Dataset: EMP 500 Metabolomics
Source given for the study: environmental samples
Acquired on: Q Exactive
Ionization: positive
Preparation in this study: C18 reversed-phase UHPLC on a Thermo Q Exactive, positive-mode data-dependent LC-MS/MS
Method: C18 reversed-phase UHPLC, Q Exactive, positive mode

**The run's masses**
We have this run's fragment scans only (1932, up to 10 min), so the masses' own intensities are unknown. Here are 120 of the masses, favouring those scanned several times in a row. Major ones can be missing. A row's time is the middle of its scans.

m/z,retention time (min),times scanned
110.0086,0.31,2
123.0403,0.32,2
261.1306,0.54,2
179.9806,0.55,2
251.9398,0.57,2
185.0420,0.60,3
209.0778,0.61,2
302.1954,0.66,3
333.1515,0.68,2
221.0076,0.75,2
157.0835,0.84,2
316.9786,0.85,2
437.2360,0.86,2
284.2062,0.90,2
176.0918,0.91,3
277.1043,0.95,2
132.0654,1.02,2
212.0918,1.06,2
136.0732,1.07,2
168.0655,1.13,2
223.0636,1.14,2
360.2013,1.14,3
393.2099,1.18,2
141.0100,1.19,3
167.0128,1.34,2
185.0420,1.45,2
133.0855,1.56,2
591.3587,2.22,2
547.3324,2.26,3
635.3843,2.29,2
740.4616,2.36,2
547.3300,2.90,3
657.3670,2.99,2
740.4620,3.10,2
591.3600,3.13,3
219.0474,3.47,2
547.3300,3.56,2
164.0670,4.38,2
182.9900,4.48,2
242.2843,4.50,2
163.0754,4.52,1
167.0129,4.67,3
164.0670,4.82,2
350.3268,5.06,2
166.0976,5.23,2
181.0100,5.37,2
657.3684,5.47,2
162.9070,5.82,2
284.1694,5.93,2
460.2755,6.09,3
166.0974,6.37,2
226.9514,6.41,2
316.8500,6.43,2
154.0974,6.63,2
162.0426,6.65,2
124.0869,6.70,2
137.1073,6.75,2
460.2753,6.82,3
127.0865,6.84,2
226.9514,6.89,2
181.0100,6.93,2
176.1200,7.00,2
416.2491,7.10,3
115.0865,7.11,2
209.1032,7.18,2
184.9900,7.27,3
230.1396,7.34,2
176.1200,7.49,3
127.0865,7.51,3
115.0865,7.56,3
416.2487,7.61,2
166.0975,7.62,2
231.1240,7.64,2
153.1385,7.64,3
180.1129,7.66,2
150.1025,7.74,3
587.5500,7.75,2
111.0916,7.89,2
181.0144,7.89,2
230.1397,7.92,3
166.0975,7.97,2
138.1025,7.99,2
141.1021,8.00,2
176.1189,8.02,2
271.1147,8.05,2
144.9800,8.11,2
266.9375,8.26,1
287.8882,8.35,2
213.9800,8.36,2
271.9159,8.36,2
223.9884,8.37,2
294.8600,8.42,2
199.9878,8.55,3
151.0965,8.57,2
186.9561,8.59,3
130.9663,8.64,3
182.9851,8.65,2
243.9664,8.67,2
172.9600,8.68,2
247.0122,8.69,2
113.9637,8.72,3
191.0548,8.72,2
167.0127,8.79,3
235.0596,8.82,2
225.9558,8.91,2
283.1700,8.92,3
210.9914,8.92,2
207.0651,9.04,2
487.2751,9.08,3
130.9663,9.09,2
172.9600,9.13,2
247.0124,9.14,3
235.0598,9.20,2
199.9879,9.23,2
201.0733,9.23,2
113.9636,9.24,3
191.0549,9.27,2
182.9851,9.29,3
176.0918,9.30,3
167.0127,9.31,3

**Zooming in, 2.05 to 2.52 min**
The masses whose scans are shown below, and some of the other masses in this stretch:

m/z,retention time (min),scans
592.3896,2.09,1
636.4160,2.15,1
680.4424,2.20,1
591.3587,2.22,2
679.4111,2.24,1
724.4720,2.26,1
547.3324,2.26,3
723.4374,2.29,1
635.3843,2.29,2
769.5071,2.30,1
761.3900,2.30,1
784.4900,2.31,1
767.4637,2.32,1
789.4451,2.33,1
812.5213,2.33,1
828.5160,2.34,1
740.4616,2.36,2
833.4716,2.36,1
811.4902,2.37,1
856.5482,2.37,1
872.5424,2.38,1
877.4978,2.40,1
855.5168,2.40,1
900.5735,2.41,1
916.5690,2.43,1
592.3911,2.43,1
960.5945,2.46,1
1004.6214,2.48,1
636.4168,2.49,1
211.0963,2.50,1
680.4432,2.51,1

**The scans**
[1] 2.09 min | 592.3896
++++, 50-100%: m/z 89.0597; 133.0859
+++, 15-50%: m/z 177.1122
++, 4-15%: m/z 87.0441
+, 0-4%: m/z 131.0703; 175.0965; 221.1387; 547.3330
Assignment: C26H58NO13+; most likely C26H54O13 as [M+NH4]+. No structure assigned. Confidence 0.77. Likely class: Organooxygen compounds.
Structure candidates for C26H54O13 [M+NH4]+, most likely first:
CCOCCOCCOCCOCCOCCOCCOCCOCCOCCOCCOCCOCCO: 43%
OCCOCCOCCOCCOCCOCCCCOCCOCCOCCOCCOCCOCCO: 5%
none of these: 52%
Fragment ions:
177.1122: C8H17O4+
89.0597: C4H9O2+
87.0441: C4H7O2+

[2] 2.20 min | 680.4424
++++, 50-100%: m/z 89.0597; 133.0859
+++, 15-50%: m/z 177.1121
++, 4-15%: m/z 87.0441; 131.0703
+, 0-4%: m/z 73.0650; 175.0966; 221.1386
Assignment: C30H66NO15+; most likely C30H62O15 as [M+NH4]+. No structure assigned. Confidence 0.87. Likely class: Organooxygen compounds.
Structure candidates for C30H62O15 [M+NH4]+, most likely first:
CCOCCOCCOCCOCCOCCOCCOCCOCCOCCOCCOCCOCCOCCOCCO: 43%
OCCOCCOCCOCCOCCOCCOCCCCOCCOCCOCCOCCOCCOCCOCCO: 17%
none of these: 40%
Fragment ions:
177.1121: C8H17O4+
131.0703: C6H11O3+
89.0597: C4H9O2+
87.0441: C4H7O2+

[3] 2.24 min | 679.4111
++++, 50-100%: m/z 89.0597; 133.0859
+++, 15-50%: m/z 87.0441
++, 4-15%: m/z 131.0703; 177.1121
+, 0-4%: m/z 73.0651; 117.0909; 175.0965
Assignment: Likely HO-PEG15-OH, OCCOCCOCCOCCOCCOCCOCCOCCOCCOCCOCCOCCOCCOCCOCCO (C30H62O16, [M+H]+). Confidence 0.86. Likely class: Organooxygen compounds.
Structure candidates for C30H62O16 [M+H]+, most likely first:
HO-PEG15-OH, OCCOCCOCCOCCOCCOCCOCCOCCOCCOCCOCCOCCOCCOCCOCCO: 86%
none of these: 14%
Fragment ions:
177.1121: C8H17O4+
131.0703: C6H11O3+
89.0597: C4H9O2+
87.0441: C4H7O2+

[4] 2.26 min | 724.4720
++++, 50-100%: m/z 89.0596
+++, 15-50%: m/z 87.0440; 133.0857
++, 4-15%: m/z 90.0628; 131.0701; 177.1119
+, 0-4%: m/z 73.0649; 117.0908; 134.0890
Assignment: Tentative composition C32H70NO16+. Confidence 0.59.
Structure candidates for C32H66O16 [M+NH4]+, most likely first:
OCCOCCOCCOCCOCCOCCOCCOCCCCOCCOCCOCCOCCOCCOCCOCCO (in silico): 11%
CCOCCOCCOCCOCCOCCOCCOCCOCCOCCOCCOCCOCCOCCOCCOCCO: 4%
none of these: 85%
Fragment ions:
177.1119: C8H17O4+
131.0701: C6H11O3+
89.0596: C4H9O2+
87.0440: C4H7O2+

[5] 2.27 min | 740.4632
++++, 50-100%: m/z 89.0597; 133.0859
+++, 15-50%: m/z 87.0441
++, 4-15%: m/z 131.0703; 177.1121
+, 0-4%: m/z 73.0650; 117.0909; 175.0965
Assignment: Likely HO-PEG16-OH, OCCOCCOCCOCCOCCOCCOCCOCCOCCOCCOCCOCCOCCOCCOCCOCCO (C32H66O17, [M+NH4]+). Confidence 0.84. Likely class: Organooxygen compounds.
Structure candidates for C32H66O17 [M+NH4]+, most likely first:
HO-PEG16-OH, OCCOCCOCCOCCOCCOCCOCCOCCOCCOCCOCCOCCOCCOCCOCCOCCO: 84%
none of these: 16%
Fragment ions:
177.1121: C8H17O4+
131.0703: C6H11O3+
89.0597: C4H9O2+
87.0441: C4H7O2+

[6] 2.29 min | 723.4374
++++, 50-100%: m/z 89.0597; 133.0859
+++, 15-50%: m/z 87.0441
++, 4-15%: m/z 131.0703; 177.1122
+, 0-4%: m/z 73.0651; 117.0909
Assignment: Appears at about the same time as scan 5, and the two masses fit one molecule, C32H66O17, as [M+NH4]+ there and [M+H]+ here. C32H66O17, seen as [M+H]+; assigned to HO-PEG16-OH, OCCOCCOCCOCCOCCOCCOCCOCCOCCOCCOCCOCCOCCOCCOCCOCCO. Confidence 0.95. Likely class: Organooxygen compounds.
Structure candidates for C32H66O17 [M+H]+, most likely first:
HO-PEG16-OH, OCCOCCOCCOCCOCCOCCOCCOCCOCCOCCOCCOCCOCCOCCOCCOCCO: 95%
none of these: 5%
Fragment ions:
177.1122: C8H17O4+
131.0703: C6H11O3+
89.0597: C4H9O2+
87.0441: C4H7O2+

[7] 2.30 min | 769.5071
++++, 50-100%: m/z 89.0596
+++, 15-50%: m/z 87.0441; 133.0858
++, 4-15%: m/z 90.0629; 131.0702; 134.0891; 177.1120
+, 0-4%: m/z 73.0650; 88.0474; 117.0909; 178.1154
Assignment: Low-mass fragments fit 89.0596 C4H9O2+, 87.0441 C4H7O2+. Commonly read as 89.0596 (polyethylene glycol unit), though other structures fit. No formula scored well. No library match.

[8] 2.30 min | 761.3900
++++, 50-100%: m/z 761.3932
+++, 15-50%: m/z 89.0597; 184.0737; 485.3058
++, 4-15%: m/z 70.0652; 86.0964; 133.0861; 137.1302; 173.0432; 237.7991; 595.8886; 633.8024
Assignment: Comes out with scan 5, and together they fit one molecule, C32H66O17, as [M+NH4]+ there and [M+K]+ here. Going by this scan only: Low-mass fragments fit 89.0597 C4H9O2+, 86.0964 C5H12N+, 70.0652 C4H8N+. Commonly read as 89.0597 (polyethylene glycol unit), 70.0652 (proline immonium), though other structures fit. No formula scored well. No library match.

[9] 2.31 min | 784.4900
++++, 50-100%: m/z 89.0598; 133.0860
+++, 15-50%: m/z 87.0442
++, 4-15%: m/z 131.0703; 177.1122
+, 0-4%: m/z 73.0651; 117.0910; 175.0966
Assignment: Likely HO-PEG17-OH, OCCOCCOCCOCCOCCOCCOCCOCCOCCOCCOCCOCCOCCOCCOCCOCCOCCO (C34H70O18, [M+NH4]+). Confidence 0.87. Likely class: Organooxygen compounds.
Structure candidates for C34H70O18 [M+NH4]+, most likely first:
HO-PEG17-OH, OCCOCCOCCOCCOCCOCCOCCOCCOCCOCCOCCOCCOCCOCCOCCOCCOCCO: 87%
none of these: 13%
Fragment ions:
177.1122: C8H17O4+
131.0703: C6H11O3+
89.0598: C4H9O2+
87.0442: C4H7O2+

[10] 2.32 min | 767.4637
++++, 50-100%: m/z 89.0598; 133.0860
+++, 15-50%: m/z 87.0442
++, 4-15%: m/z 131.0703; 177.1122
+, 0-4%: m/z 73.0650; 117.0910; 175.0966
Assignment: Comes out with scan 9, and together they fit one molecule, C34H70O18, as [M+NH4]+ there and [M+H]+ here. Likely HO-PEG17-OH, OCCOCCOCCOCCOCCOCCOCCOCCOCCOCCOCCOCCOCCOCCOCCOCCOCCO (C34H70O18, [M+H]+). Confidence 0.80. Likely class: Organooxygen compounds.
Structure candidates for C34H70O18 [M+H]+, most likely first:
HO-PEG17-OH, OCCOCCOCCOCCOCCOCCOCCOCCOCCOCCOCCOCCOCCOCCOCCOCCOCCO: 80%
none of these: 20%
Fragment ions:
177.1122: C8H17O4+
131.0703: C6H11O3+
89.0598: C4H9O2+
87.0442: C4H7O2+

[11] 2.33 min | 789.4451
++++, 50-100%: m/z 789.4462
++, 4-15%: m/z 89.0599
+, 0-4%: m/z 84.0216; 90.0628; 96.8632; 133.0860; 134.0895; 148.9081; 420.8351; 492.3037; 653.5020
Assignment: Appears at about the same time as scan 9, and together they fit one molecule, C34H70O18, as [M+NH4]+ there and [M+Na]+ here. Likely HO-PEG17-OH, OCCOCCOCCOCCOCCOCCOCCOCCOCCOCCOCCOCCOCCOCCOCCOCCOCCO (C34H70O18, [M+Na]+). Confidence 0.75. Likely class: Organooxygen compounds. Another ion of the same compound would help confirm this.
Fragment ions:
789.4462: precursor
89.0599: C4H9O2+

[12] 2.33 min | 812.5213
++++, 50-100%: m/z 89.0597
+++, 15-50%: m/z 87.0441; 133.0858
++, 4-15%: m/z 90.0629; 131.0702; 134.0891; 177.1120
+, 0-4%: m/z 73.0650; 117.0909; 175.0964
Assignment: C36H78NO18+; most likely C36H74O18 as [M+NH4]+. No structure assigned. Confidence 0.89. Likely class: Organooxygen compounds.
Fragment ions:
177.1120: C8H17O4+
131.0702: C6H11O3+
89.0597: C4H9O2+
87.0441: C4H7O2+

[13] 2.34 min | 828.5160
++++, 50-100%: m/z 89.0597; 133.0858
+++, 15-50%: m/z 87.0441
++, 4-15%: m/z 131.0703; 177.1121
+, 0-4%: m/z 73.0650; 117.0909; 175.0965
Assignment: Likely OCCOCCOCCOCCOCCOCCOCCOCCOCCOCCOCCOCCOCCOCCOCCOCCOCCOCCO (C36H74O19, [M+NH4]+). Confidence 0.70. Likely class: Organooxygen compounds.
Structure candidates for C36H74O19 [M+NH4]+, most likely first:
OCCOCCOCCOCCOCCOCCOCCOCCOCCOCCOCCOCCOCCOCCOCCOCCOCCOCCO: 70%
none of these: 30%
Fragment ions:
177.1121: C8H17O4+
131.0703: C6H11O3+
89.0597: C4H9O2+
87.0441: C4H7O2+

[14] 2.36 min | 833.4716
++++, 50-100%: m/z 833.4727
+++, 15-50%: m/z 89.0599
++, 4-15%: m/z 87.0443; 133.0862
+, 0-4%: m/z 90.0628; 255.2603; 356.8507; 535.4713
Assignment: Comes out with scan 13, and the two masses fit one molecule, C36H74O19, as [M+NH4]+ there and [M+Na]+ here. The ion is then C36H74NaO19+.
Fragment ions:
833.4727: precursor
89.0599: C4H9O2+
87.0443: C4H7O2+

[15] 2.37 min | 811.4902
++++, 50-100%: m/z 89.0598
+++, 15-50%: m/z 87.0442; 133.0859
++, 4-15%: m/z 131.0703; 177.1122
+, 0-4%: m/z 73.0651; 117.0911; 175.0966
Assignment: Appears at about the same time as scan 13, and together they fit one molecule, C36H74O19, as [M+NH4]+ there and [M+H]+ here. The ion is then C36H75O19+.
Fragment ions:
177.1122: C8H17O4+
131.0703: C6H11O3+
89.0598: C4H9O2+
87.0442: C4H7O2+

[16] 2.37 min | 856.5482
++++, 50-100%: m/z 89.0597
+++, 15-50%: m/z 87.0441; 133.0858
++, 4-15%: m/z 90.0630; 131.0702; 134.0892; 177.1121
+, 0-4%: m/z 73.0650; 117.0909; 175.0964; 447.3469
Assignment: Tentative composition C38H82NO19+. Confidence 0.66. Likely class: Organooxygen compounds.
Structure candidates for C38H78O19 [M+NH4]+, most likely first:
CCC(CO)(COCCOCCOCCOCCOCCOCCOCCOCCO)COCCOCCOCCOCCOCCOCCOCCOCCO (in silico): 8%
OCCOCCOCCOCCOCCOCCOCCOCCOCCCCOCCOCCOCCOCCOCCOCCOCCOCCOCCO: 4%
none of these: 88%
Fragment ions:
177.1121: C8H17O4+
131.0702: C6H11O3+
89.0597: C4H9O2+
87.0441: C4H7O2+

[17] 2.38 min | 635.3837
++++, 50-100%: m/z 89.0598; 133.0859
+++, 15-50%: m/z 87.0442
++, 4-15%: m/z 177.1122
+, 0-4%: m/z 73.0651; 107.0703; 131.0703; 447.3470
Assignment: Likely HO-PEG14-OH, OCCOCCOCCOCCOCCOCCOCCOCCOCCOCCOCCOCCOCCOCCO (C28H58O15, [M+H]+). Confidence 0.83. Likely class: Organooxygen compounds.
Structure candidates for C28H58O15 [M+H]+, most likely first:
HO-PEG14-OH, OCCOCCOCCOCCOCCOCCOCCOCCOCCOCCOCCOCCOCCOCCO: 83%
none of these: 17%
Fragment ions:
177.1122: C8H17O4+
89.0598: C4H9O2+
87.0442: C4H7O2+

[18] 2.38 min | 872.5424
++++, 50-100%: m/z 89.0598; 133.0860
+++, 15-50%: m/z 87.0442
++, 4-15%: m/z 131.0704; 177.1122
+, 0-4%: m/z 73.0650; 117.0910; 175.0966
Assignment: Likely OCCOCCOCCOCCOCCOCCOCCOCCOCCOCCOCCOCCOCCOCCOCCOCCOCCOCCOCCO (C38H78O20, [M+NH4]+). Confidence 0.73. Likely class: Organooxygen compounds.
Structure candidates for C38H78O20 [M+NH4]+, most likely first:
OCCOCCOCCOCCOCCOCCOCCOCCOCCOCCOCCOCCOCCOCCOCCOCCOCCOCCOCCO: 73%
none of these: 27%
Fragment ions:
177.1122: C8H17O4+
131.0704: C6H11O3+
89.0598: C4H9O2+
87.0442: C4H7O2+

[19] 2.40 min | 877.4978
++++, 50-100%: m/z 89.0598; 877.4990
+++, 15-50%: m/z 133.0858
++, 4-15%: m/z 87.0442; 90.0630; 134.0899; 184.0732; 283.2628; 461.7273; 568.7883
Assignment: Elutes with scan 18, and the two masses fit one molecule, C38H78O20, as [M+NH4]+ there and [M+Na]+ here. Tentatively OCCOCCOCCOCCOCCOCCOCCOCCOCCOCCOCCOCCOCCOCCOCCOCCOCCOCCOCCO (C38H78O20, [M+Na]+). Confidence 0.68. Likely class: Organooxygen compounds. Another ion of the same compound would help confirm this.
Fragment ions:
877.4990: precursor
283.2628: C18H35O2+
89.0598: C4H9O2+
87.0442: C4H7O2+

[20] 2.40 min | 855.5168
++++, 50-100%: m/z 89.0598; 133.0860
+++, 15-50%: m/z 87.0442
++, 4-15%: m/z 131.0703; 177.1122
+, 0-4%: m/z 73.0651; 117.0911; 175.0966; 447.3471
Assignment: Appears at about the same time as scan 18, and the two masses fit one molecule, C38H78O20, as [M+NH4]+ there and [M+H]+ here. That would make the ion C38H79O20+.
Structure candidates for C38H78O20 [M+H]+, most likely first:
OCCOCCOCCOCCOCCOCCOCCOCCOCCOCCOCCOCCOCCOCCOCCOCCOCCOCCOCCO: 39%
none of these: 61%
Fragment ions:
177.1122: C8H17O4+
131.0703: C6H11O3+
89.0598: C4H9O2+
87.0442: C4H7O2+

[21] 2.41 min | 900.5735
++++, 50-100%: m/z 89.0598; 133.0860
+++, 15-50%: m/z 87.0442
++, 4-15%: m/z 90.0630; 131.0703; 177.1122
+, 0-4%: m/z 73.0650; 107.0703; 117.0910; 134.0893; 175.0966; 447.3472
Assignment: Tentative composition C40H86NO20+. Confidence 0.51.
Fragment ions:
177.1122: C8H17O4+
131.0703: C6H11O3+
89.0598: C4H9O2+
87.0442: C4H7O2+

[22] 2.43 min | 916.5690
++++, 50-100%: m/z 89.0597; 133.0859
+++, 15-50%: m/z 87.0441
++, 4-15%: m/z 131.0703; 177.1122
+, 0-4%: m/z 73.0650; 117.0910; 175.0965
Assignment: Likely OCCOCCOCCOCCOCCOCCOCCOCCOCCOCCOCCOCCOCCOCCOCCOCCOCCOCCOCCOCCO (C40H82O21, [M+NH4]+). Confidence 0.77. Likely class: Organooxygen compounds.
Structure candidates for C40H82O21 [M+NH4]+, most likely first:
OCCOCCOCCOCCOCCOCCOCCOCCOCCOCCOCCOCCOCCOCCOCCOCCOCCOCCOCCOCCO: 77%
none of these: 23%
Fragment ions:
177.1122: C8H17O4+
131.0703: C6H11O3+
89.0597: C4H9O2+
87.0441: C4H7O2+

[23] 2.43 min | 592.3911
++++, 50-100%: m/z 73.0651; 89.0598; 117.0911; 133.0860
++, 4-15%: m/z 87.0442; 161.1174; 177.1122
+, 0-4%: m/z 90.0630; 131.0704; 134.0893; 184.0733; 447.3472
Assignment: Tentatively CCOCCOCCOCCOCCOCCOCCOCCOCCOCCOCCOCCOCCO (C26H54O13, [M+NH4]+). Confidence 0.62. Likely class: Organooxygen compounds.
Structure candidates for C26H54O13 [M+NH4]+, most likely first:
CCOCCOCCOCCOCCOCCOCCOCCOCCOCCOCCOCCOCCO: 62%
none of these: 38%
Fragment ions:
177.1122: C8H17O4+
161.1174: C8H17O3+
117.0911: C6H13O2+
89.0598: C4H9O2+
87.0442: C4H7O2+
73.0651: C4H9O+

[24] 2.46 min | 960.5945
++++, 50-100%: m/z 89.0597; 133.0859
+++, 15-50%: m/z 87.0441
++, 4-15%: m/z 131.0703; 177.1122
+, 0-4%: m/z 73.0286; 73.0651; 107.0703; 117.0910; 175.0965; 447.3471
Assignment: Likely OCCOCCOCCOCCOCCOCCOCCOCCOCCOCCOCCOCCOCCOCCOCCOCCOCCOCCOCCOCCOCCO (C42H86O22, [M+NH4]+). Confidence 0.77. Likely class: Organooxygen compounds.
Structure candidates for C42H86O22 [M+NH4]+, most likely first:
OCCOCCOCCOCCOCCOCCOCCOCCOCCOCCOCCOCCOCCOCCOCCOCCOCCOCCOCCOCCOCCO: 77%
none of these: 23%
Fragment ions:
177.1122: C8H17O4+
131.0703: C6H11O3+
89.0597: C4H9O2+
87.0441: C4H7O2+

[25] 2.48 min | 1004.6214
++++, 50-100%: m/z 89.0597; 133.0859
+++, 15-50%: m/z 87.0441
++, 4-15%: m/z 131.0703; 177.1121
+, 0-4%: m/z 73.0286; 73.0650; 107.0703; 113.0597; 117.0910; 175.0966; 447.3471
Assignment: Likely OCCOCCOCCOCCOCCOCCOCCOCCOCCOCCOCCOCCOCCOCCOCCOCCOCCOCCOCCOCCOCCOCCO (C44H90O23, [M+NH4]+). Confidence 0.75. Likely class: Organooxygen compounds.
Structure candidates for C44H90O23 [M+NH4]+, most likely first:
OCCOCCOCCOCCOCCOCCOCCOCCOCCOCCOCCOCCOCCOCCOCCOCCOCCOCCOCCOCCOCCOCCO: 75%
none of these: 25%
Fragment ions:
177.1121: C8H17O4+
131.0703: C6H11O3+
89.0597: C4H9O2+
87.0441: C4H7O2+

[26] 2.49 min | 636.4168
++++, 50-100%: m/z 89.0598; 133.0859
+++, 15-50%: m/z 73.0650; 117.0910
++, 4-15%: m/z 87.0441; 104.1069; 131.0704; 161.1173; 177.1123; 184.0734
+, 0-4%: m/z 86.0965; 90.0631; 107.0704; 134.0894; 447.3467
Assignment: Tentatively CCOCCOCCOCCOCCOCCOCCOCCOCCOCCOCCOCCOCCOCCO (C28H58O14, [M+NH4]+). Confidence 0.67. Likely class: Organooxygen compounds.
Structure candidates for C28H58O14 [M+NH4]+, most likely first:
CCOCCOCCOCCOCCOCCOCCOCCOCCOCCOCCOCCOCCOCCO: 67%
none of these: 33%
Fragment ions:
177.1123: C8H17O4+
161.1173: C8H17O3+
131.0704: C6H11O3+
117.0910: C6H13O2+
89.0598: C4H9O2+
87.0441: C4H7O2+
73.0650: C4H9O+

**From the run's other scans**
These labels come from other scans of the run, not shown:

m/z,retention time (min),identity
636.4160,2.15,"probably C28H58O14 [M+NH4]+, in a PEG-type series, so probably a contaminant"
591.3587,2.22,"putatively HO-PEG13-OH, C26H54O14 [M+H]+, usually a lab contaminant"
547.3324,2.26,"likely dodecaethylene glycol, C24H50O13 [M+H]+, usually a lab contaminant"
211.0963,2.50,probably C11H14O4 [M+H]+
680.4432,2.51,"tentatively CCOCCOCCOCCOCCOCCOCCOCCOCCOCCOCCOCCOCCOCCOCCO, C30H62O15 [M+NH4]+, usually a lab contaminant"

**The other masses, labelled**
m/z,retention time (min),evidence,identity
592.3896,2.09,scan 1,"probably C26H54O13 [M+NH4]+, in a PEG-type series, so probably a contaminant"
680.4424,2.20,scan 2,"probably C30H62O15 [M+NH4]+, in a PEG-type series, so probably a contaminant"
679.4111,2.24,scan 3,"likely HO-PEG15-OH, C30H62O16 [M+H]+, usually a lab contaminant"
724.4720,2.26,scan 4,"tentatively C32H70NO16+, in a PEG-type series, so probably a contaminant"
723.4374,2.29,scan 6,"HO-PEG16-OH, C32H66O17 [M+H]+, usually a lab contaminant"
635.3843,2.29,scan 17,"likely HO-PEG14-OH, C28H58O15 [M+H]+, usually a lab contaminant"
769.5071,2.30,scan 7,unlabelled
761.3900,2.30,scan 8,unlabelled
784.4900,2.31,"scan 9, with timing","probably [M+NH4]+ of the molecule that gives 767.4637 (likely HO-PEG17-OH), usually a lab contaminant"
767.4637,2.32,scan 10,"likely HO-PEG17-OH, C34H70O18 [M+H]+, usually a lab contaminant"
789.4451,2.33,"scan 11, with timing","probably [M+Na]+ of the molecule that gives 767.4637 (likely HO-PEG17-OH), usually a lab contaminant"
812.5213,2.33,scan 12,probably C36H74O18 [M+NH4]+
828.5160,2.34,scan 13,"likely OCCOCCOCCOCCOCCOCCOCCOCCOCCOCCOCCOCCOCCOCCOCCOCCOCCOCCO, C36H74O19 [M+NH4]+, usually a lab contaminant"
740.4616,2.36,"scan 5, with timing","probably [M+NH4]+ of the molecule that gives 723.4374 (HO-PEG16-OH), usually a lab contaminant"
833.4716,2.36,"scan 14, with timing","probably [M+Na]+ of the molecule that gives 828.5160 (C36H74O19), usually a lab contaminant"
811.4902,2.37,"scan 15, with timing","probably [M+H]+ of the molecule that gives 828.5160 (C36H74O19), usually a lab contaminant"
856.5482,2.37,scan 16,tentatively C38H82NO19+
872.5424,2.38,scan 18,"likely OCCOCCOCCOCCOCCOCCOCCOCCOCCOCCOCCOCCOCCOCCOCCOCCOCCOCCOCCO, C38H78O20 [M+NH4]+, usually a lab contaminant"
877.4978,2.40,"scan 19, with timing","probably [M+Na]+ of the molecule that gives 872.5424 (C38H78O20), usually a lab contaminant"
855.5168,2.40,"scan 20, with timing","probably [M+H]+ of the molecule that gives 872.5424 (C38H78O20), usually a lab contaminant"
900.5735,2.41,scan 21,tentatively C40H86NO20+
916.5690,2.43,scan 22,"likely OCCOCCOCCOCCOCCOCCOCCOCCOCCOCCOCCOCCOCCOCCOCCOCCOCCOCCOCCOCCO, C40H82O21 [M+NH4]+, usually a lab contaminant"
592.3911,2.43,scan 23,"tentatively CCOCCOCCOCCOCCOCCOCCOCCOCCOCCOCCOCCOCCO, C26H54O13 [M+NH4]+, usually a lab contaminant"
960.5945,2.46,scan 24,"likely OCCOCCOCCOCCOCCOCCOCCOCCOCCOCCOCCOCCOCCOCCOCCOCCOCCOCCOCCOCCOCCO, C42H86O22 [M+NH4]+, usually a lab contaminant"
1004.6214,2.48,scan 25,"likely OCCOCCOCCOCCOCCOCCOCCOCCOCCOCCOCCOCCOCCOCCOCCOCCOCCOCCOCCOCCOCCOCCO, C44H90O23 [M+NH4]+, usually a lab contaminant"
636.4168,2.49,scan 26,"tentatively CCOCCOCCOCCOCCOCCOCCOCCOCCOCCOCCOCCOCCOCCO, C28H58O14 [M+NH4]+, usually a lab contaminant"

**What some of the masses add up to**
- At 2.29 min, 2 masses probably come from one molecule, HO-PEG16-OH (C32H66O17), usually a lab contaminant: 723.4374 [M+H]+ and 740.4616 [M+NH4]+.
- At 2.32 min, 3 masses probably come from one molecule, likely HO-PEG17-OH (C34H70O18), usually a lab contaminant: 767.4637 [M+H]+, 789.4451 [M+Na]+ and 784.4900 [M+NH4]+.
- At 2.34 min, 3 masses probably come from one molecule, likely OCCOCCOCCOCCOCCOCCOCCOCCOCCOCCOCCOCCOCCOCCOCCOCCOCCOCCO (C36H74O19), usually a lab contaminant: 828.5160 [M+NH4]+, 811.4902 [M+H]+ and 833.4716 [M+Na]+.
- At 2.38 min, 3 masses probably come from one molecule, likely OCCOCCOCCOCCOCCOCCOCCOCCOCCOCCOCCOCCOCCOCCOCCOCCOCCOCCOCCO (C38H78O20), usually a lab contaminant: 872.5424 [M+NH4]+, 855.5168 [M+H]+ and 877.4978 [M+Na]+.